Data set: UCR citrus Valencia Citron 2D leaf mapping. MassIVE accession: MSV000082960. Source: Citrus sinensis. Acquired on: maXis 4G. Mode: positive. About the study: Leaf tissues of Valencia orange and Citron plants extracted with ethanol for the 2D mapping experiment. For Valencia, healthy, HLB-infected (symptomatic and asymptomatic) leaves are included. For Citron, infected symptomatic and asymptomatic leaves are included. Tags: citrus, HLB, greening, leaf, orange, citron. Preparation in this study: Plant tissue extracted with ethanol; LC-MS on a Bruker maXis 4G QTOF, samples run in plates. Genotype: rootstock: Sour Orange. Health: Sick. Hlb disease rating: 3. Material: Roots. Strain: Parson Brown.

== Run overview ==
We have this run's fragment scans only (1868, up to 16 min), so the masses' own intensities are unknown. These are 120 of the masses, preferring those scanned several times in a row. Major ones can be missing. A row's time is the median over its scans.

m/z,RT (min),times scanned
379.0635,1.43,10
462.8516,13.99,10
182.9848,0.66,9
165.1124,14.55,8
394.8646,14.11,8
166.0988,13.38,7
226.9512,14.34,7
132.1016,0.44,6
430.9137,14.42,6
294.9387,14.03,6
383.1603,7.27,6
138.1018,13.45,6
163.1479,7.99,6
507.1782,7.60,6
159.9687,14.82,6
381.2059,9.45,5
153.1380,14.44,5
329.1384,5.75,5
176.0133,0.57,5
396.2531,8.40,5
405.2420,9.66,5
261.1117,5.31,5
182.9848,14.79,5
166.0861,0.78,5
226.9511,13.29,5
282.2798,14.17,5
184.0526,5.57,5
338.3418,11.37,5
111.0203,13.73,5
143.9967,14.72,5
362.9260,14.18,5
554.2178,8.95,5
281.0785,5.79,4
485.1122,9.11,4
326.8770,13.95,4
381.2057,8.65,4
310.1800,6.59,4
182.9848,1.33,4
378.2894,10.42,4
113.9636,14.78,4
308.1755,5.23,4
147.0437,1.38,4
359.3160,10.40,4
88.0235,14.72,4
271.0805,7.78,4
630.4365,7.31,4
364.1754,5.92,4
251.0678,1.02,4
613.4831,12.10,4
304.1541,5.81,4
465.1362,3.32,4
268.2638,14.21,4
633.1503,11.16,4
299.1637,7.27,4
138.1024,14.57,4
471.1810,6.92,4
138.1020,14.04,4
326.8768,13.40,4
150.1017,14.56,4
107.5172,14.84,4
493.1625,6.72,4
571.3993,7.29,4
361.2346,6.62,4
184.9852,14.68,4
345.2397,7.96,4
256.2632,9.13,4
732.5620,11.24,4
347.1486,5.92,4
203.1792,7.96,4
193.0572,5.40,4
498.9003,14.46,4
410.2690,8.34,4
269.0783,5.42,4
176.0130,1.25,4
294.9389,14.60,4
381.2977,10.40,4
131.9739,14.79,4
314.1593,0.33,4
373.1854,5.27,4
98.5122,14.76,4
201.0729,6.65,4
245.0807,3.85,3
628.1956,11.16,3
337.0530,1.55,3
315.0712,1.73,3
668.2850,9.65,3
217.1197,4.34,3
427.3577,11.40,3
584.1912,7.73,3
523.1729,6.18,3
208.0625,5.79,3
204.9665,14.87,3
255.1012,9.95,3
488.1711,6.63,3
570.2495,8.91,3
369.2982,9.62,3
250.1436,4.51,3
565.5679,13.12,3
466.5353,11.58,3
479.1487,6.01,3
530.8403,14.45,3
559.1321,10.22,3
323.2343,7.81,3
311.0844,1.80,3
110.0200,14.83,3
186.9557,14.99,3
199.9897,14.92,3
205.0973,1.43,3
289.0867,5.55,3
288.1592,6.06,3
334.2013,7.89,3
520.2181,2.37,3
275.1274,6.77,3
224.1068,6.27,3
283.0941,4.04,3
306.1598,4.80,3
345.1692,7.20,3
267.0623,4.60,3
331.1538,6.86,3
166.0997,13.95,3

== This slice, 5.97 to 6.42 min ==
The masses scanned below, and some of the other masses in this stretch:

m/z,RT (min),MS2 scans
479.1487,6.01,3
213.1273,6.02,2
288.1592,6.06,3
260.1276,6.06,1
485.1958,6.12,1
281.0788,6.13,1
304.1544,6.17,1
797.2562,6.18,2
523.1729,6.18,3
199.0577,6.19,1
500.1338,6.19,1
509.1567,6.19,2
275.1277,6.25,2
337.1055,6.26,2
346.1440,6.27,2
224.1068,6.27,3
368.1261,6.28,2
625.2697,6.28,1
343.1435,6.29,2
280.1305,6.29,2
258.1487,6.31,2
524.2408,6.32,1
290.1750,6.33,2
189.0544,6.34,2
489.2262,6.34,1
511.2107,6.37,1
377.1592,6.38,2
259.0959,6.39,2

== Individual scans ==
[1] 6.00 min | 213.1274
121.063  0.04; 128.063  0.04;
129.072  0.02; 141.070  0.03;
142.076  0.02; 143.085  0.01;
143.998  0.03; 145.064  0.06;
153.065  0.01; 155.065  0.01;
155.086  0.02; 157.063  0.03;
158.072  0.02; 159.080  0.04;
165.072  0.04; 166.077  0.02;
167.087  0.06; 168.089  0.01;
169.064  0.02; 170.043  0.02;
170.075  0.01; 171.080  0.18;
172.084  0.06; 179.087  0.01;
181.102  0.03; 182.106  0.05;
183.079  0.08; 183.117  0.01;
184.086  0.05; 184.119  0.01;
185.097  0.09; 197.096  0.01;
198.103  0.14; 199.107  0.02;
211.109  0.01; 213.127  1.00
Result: Composition C15H17O+; not identified further.
Peak formulas, by exact mass: m/z 213.127 precursor | m/z 197.096 C14H13O+ (loss of CH4) | m/z 185.097 C13H13O+ (loss of C2H4) | m/z 183.117 C14H15+ (loss of CH2O) | m/z 183.079 C13H11O+ (loss of C2H6) | m/z 181.102 C14H13+ (loss of CH4O) | m/z 179.087 C14H11+ | m/z 171.080 C12H11O+ (loss of C3H6) | m/z 169.064 C12H9O+ (loss of C3H8) | m/z 159.080 C11H11O+ (loss of C4H6) | m/z 155.086 C12H11+ (loss of C3H6O) | m/z 145.064 C10H9O+ (loss of C5H8) | m/z 143.085 C11H11+ (loss of C4H6O) | m/z 141.070 C11H9+ (loss of C4H8O) | m/z 121.063 C8H9O+ (loss of C7H8)

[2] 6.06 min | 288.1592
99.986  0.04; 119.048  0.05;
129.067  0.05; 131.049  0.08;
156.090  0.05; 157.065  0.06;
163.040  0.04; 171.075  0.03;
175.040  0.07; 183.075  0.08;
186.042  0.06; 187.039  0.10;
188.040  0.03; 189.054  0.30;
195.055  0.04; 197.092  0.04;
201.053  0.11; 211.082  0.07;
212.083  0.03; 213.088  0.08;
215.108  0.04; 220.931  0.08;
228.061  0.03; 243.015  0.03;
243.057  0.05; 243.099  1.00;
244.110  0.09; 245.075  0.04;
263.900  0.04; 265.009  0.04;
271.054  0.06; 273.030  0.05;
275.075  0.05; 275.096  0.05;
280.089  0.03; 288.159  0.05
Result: Composition C17H22NO3+; not identified further.
Peak formulas, by exact mass: m/z 288.159 precursor | m/z 243.099 C15H15O3+ (loss of C2H7N) | m/z 215.108 C14H15O2+ (loss of C3H7NO) | m/z 201.053 C12H9O3+ (loss of C5H13N) | m/z 189.054 C11H9O3+ (loss of C6H13N) | m/z 187.039 C11H7O3+ | m/z 175.040 C10H7O3+ | m/z 157.065 C11H9O+ | m/z 131.049 C9H7O+ | m/z 119.048 C8H7O+

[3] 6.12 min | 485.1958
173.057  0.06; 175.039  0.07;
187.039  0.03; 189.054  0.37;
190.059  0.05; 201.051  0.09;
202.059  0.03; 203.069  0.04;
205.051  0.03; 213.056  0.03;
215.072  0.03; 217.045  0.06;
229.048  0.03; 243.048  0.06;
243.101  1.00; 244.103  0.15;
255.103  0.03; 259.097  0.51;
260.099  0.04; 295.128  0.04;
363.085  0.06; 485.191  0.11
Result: Tentative composition C30H29O6+. Likely class: Coumarins and derivatives. This scan alone may not settle the call.
Peak formulas, by exact mass: m/z 485.191 precursor | m/z 363.085 C21H15O6+ | m/z 259.097 C15H15O4+ | m/z 243.101 C15H15O3+ | m/z 189.054 C11H9O3+ | m/z 175.039 C10H7O3+

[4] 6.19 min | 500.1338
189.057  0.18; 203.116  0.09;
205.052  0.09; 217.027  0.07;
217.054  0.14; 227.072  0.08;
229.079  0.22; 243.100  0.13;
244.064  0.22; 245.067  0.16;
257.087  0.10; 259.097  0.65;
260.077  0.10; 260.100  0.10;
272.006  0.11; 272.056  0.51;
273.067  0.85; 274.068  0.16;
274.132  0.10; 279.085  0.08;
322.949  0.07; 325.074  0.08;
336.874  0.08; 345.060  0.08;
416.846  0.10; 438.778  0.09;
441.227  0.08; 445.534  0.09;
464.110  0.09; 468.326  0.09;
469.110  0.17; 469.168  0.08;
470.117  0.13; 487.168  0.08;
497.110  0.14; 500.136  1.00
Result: Likely formula C28H21NO8 ([M+H]+, ion C28H22NO8+). Likely class: Quinolines and derivatives. This scan alone may not settle the call.
Ranked candidates for C28H21NO8 [M+H]+: COc1cc(O)c2c(=O)c3ccc(O)c(OC4=CC(C)(C)Oc5ccc6ccc(=O)oc6c54)c3[nH]c2c1 (in silico), p=0.06 | Cn1c2cc(O)cc(O)c2c(=O)c2ccc3c(c21)OCC(C)(C=Cc1c(O)ccc2ccc(=O)oc12)O3 (in silico), p=0.04 | something else, p=0.90
Peak formulas, by exact mass: m/z 500.136 precursor | m/z 464.110 C28H18NO6+ (loss of 2 H2O) | m/z 345.060 C17H13O8+ | m/z 279.085 C14H15O6+ | m/z 272.056 C14H10NO5+ | m/z 259.097 C15H15O4+ | m/z 245.067 C10H13O7+ | m/z 243.100 C15H15O3+

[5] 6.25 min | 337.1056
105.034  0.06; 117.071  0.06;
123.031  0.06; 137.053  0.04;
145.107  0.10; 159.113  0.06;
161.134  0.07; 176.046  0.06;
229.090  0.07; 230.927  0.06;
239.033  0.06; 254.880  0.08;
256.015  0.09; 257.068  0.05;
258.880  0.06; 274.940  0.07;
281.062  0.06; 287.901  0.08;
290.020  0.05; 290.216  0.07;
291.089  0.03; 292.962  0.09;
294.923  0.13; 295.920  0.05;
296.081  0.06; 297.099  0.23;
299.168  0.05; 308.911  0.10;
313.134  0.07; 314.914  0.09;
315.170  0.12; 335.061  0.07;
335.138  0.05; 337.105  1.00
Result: Tentative composition C18H18NaO5+. Another ion of the same compound would help confirm this.

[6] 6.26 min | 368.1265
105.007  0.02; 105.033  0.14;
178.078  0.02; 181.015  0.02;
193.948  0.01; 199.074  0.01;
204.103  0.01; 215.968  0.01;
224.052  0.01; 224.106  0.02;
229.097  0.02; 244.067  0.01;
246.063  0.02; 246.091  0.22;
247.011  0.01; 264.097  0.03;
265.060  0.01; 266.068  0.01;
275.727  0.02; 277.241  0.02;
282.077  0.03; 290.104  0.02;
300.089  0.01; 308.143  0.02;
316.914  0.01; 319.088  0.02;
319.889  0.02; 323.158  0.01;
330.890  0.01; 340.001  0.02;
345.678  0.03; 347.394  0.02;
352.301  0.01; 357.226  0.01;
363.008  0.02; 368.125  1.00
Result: Likely formula C22H19NO3 ([M+Na]+, ion C22H19NNaO3+). Another ion of the same compound would help confirm this.
Peak formulas, by exact mass: m/z 368.125 precursor | m/z 265.060 C18H10NaO+ | m/z 264.097 C15H15NNaO2+ | m/z 204.103 C12H14NO2+ | m/z 105.033 C7H5O+

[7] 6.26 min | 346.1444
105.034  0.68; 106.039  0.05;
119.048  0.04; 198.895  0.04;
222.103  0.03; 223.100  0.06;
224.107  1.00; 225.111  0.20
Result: Elutes with scan 6, and the two masses fit one molecule, C22H19NO3, as [M+Na]+ there and [M+H]+ here. The ion is then C22H20NO3+.
Ranked candidates for C22H19NO3 [M+H]+: (2-benzamido-1-phenylethyl) benzoate, O=C(NCC(OC(=O)c1ccccc1)c1ccccc1)c1ccccc1, p=0.30 | something else, p=0.70
Peak formulas, by exact mass: m/z 224.107 C15H14NO+ | m/z 105.034 C7H5O+

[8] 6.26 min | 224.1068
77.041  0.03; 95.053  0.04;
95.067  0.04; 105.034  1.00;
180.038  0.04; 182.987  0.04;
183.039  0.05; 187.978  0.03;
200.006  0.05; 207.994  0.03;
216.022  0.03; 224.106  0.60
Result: Composition C15H14NO+; not identified further. This scan alone may not settle the call.
Peak formulas, by exact mass: m/z 224.106 precursor | m/z 105.034 C7H5O+

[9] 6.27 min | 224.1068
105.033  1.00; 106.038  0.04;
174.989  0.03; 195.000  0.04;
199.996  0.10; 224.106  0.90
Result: Composition C15H14NO+; not identified further. This scan alone may not settle the call.
Peak formulas, by exact mass: m/z 224.106 precursor | m/z 105.033 C7H5O+

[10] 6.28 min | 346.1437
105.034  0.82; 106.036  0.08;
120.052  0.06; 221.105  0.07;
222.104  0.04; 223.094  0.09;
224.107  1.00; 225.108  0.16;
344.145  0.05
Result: Appears at about the same time as scan 6, and together they fit one molecule, C22H19NO3, as [M+Na]+ there and [M+H]+ here. The ion is then C22H20NO3+.
Ranked candidates for C22H19NO3 [M+H]+: (2-benzamido-1-phenylethyl) benzoate, O=C(NCC(OC(=O)c1ccccc1)c1ccccc1)c1ccccc1, p=0.30 | something else, p=0.70
Peak formulas, by exact mass: m/z 224.107 C15H14NO+ | m/z 105.034 C7H5O+

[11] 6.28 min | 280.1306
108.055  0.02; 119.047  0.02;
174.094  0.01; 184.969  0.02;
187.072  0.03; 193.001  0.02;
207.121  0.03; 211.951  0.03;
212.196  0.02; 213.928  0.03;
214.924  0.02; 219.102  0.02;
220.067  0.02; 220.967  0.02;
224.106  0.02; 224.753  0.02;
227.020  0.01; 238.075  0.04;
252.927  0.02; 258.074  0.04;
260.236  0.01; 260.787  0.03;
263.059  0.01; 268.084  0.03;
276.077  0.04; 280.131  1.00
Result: Composition C16H19NNaO2+; not identified further. Another ion of the same compound would help confirm this.

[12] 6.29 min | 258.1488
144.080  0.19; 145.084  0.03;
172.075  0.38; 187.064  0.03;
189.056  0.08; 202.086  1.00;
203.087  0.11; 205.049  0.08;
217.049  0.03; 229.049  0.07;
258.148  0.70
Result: Likely formula C16H19NO2 ([M+H]+, ion C16H20NO2+). Likely class: Quinolines and derivatives.
Ranked candidates for C16H19NO2 [M+H]+: 4-methoxy-1-methyl-3-(3-methylbut-2-enyl)quinolin-2-one, COc1c(CC=C(C)C)c(=O)n(C)c2ccccc12, p=0.31 | something else, p=0.69
Peak formulas, by exact mass: m/z 258.148 precursor | m/z 202.086 C12H12NO2+ (loss of C4H8) | m/z 172.075 C11H10NO+ (loss of C5H10O) | m/z 144.080 C10H10N+

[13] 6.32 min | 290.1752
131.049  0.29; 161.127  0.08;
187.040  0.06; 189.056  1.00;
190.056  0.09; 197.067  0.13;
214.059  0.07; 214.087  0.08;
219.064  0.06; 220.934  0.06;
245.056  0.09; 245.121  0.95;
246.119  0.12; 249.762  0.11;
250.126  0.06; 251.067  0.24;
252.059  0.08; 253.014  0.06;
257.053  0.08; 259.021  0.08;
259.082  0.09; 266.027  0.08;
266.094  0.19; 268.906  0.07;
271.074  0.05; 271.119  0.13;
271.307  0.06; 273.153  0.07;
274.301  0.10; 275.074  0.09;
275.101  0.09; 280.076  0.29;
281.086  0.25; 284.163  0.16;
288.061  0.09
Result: Tentative composition C17H24NO3+. Much of the strong signal is not assigned to this ion.

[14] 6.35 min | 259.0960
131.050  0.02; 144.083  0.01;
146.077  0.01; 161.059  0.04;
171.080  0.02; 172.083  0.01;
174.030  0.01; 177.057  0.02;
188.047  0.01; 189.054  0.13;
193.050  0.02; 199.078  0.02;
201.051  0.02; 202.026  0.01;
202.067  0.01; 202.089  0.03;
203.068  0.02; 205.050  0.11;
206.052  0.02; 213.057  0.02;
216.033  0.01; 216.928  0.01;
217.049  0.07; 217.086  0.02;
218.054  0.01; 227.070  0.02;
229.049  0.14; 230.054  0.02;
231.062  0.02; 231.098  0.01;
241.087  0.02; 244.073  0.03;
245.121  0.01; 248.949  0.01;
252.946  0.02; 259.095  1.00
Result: Likely formula C15H14O4 ([M+H]+, ion C15H15O4+).
Ranked candidates for C15H14O4 [M+H]+: Xanthoxyletin, COc1c2c(cc3oc(=O)ccc13)OC(C)(C)C=C2, p=0.24 | 5-Methoxyseselin, COc1cc2c(c3oc(=O)ccc13)C=CC(C)(C)O2, p=0.07 | something else, p=0.69
Peak formulas, by exact mass: m/z 259.095 precursor | m/z 241.087 C15H13O3+ (loss of H2O) | m/z 229.049 C13H9O4+ (loss of C2H6) | m/z 227.070 C14H11O3+ (loss of CH4O) | m/z 217.086 C13H13O3+ (loss of C2H2O) | m/z 217.049 C12H9O4+ (loss of C3H6) | m/z 205.050 C11H9O4+ (loss of C4H6) | m/z 193.050 C10H9O4+ (loss of C5H6) | m/z 189.054 C11H9O3+ (loss of C4H6O) | m/z 171.080 C12H11O+ (loss of C3H4O3) | m/z 161.059 C10H9O2+ (loss of C5H6O2) | m/z 131.050 C9H7O+

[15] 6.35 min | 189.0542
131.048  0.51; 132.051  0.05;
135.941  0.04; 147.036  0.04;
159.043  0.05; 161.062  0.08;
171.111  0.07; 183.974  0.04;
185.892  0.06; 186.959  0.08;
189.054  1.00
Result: Likely formula C11H8O3 ([M+H]+, ion C11H9O3+). This scan alone may not settle the call.
Peak formulas, by exact mass: m/z 189.054 precursor | m/z 159.043 C10H7O2+ (loss of CH2O) | m/z 131.048 C9H7O+ (loss of C2H2O2)

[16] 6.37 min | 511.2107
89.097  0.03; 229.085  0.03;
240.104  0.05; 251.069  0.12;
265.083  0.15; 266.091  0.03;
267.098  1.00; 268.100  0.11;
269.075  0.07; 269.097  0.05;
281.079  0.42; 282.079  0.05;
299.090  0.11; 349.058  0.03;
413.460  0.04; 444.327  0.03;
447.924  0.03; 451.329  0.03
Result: Composition C30H32NaO6+; not identified further.
Peak formulas, by exact mass: m/z 267.098 C15H16NaO3+ | m/z 265.083 C15H14NaO3+

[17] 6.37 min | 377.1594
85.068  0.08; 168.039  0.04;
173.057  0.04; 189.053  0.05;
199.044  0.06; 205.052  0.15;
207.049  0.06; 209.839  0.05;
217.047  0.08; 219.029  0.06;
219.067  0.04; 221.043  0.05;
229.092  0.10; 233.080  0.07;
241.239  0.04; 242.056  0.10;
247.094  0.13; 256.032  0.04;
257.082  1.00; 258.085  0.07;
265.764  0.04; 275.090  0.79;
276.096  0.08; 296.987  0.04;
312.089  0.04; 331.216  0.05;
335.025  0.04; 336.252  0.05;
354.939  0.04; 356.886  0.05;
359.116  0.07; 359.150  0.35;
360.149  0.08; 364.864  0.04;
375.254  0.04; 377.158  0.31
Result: Likely formula C20H24O7 ([M+H]+, ion C20H25O7+). Likely class: Coumarins and derivatives.
Peak formulas, by exact mass: m/z 377.158 precursor | m/z 359.150 C20H23O6+ (loss of H2O) | m/z 275.090 C15H15O5+ | m/z 257.082 C15H13O4+ | m/z 247.094 C14H15O4+ | m/z 233.080 C13H13O4+ | m/z 221.043 C11H9O5+ | m/z 219.067 C12H11O4+ | m/z 219.029 C11H7O5+ | m/z 217.047 C12H9O4+ | m/z 207.049 C7H11O7+ | m/z 189.053 C11H9O3+

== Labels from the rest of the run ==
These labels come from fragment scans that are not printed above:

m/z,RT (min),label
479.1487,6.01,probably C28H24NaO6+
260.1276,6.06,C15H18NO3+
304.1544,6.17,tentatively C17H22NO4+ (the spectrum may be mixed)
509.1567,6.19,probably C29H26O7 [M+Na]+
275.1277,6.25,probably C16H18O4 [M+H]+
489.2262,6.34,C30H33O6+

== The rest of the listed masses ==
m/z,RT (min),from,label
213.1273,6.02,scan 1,C15H17O+
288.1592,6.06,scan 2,C17H22NO3+
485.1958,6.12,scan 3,tentatively C30H29O6+
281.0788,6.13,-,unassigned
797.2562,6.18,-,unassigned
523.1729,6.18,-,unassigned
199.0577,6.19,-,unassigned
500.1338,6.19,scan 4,probably C28H21NO8 [M+H]+
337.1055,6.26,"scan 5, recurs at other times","tentatively C18H18NaO5+ (perhaps background, or a peak's tail)"
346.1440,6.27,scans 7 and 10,probably C22H19NO3 [M+H]+
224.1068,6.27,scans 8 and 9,probably C15H14NO+
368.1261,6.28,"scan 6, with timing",probably [M+Na]+ of the molecule that gives 346.1440 (C22H19NO3)
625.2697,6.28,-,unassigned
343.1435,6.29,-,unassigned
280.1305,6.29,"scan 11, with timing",probably [M+Na]+ of the molecule that gives 258.1487 (C16H19NO2)
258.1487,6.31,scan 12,probably C16H19NO2 [M+H]+
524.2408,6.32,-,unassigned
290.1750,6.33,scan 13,tentatively C17H24NO3+ (the spectrum may be mixed)
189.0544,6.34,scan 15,probably C11H8O3 [M+H]+
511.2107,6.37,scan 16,C30H32NaO6+
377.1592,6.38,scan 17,probably C20H24O7 [M+H]+
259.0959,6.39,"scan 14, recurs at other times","probably C15H14O4 [M+H]+ (perhaps background, or a peak's tail)"

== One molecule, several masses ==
- At 6.27 min, 2 masses probably come from one molecule, C22H19NO3: 346.1440 [M+H]+ and 368.1261 [M+Na]+.
- At 6.31 min, 2 masses probably come from one molecule, C16H19NO2: 258.1487 [M+H]+ and 280.1305 [M+Na]+.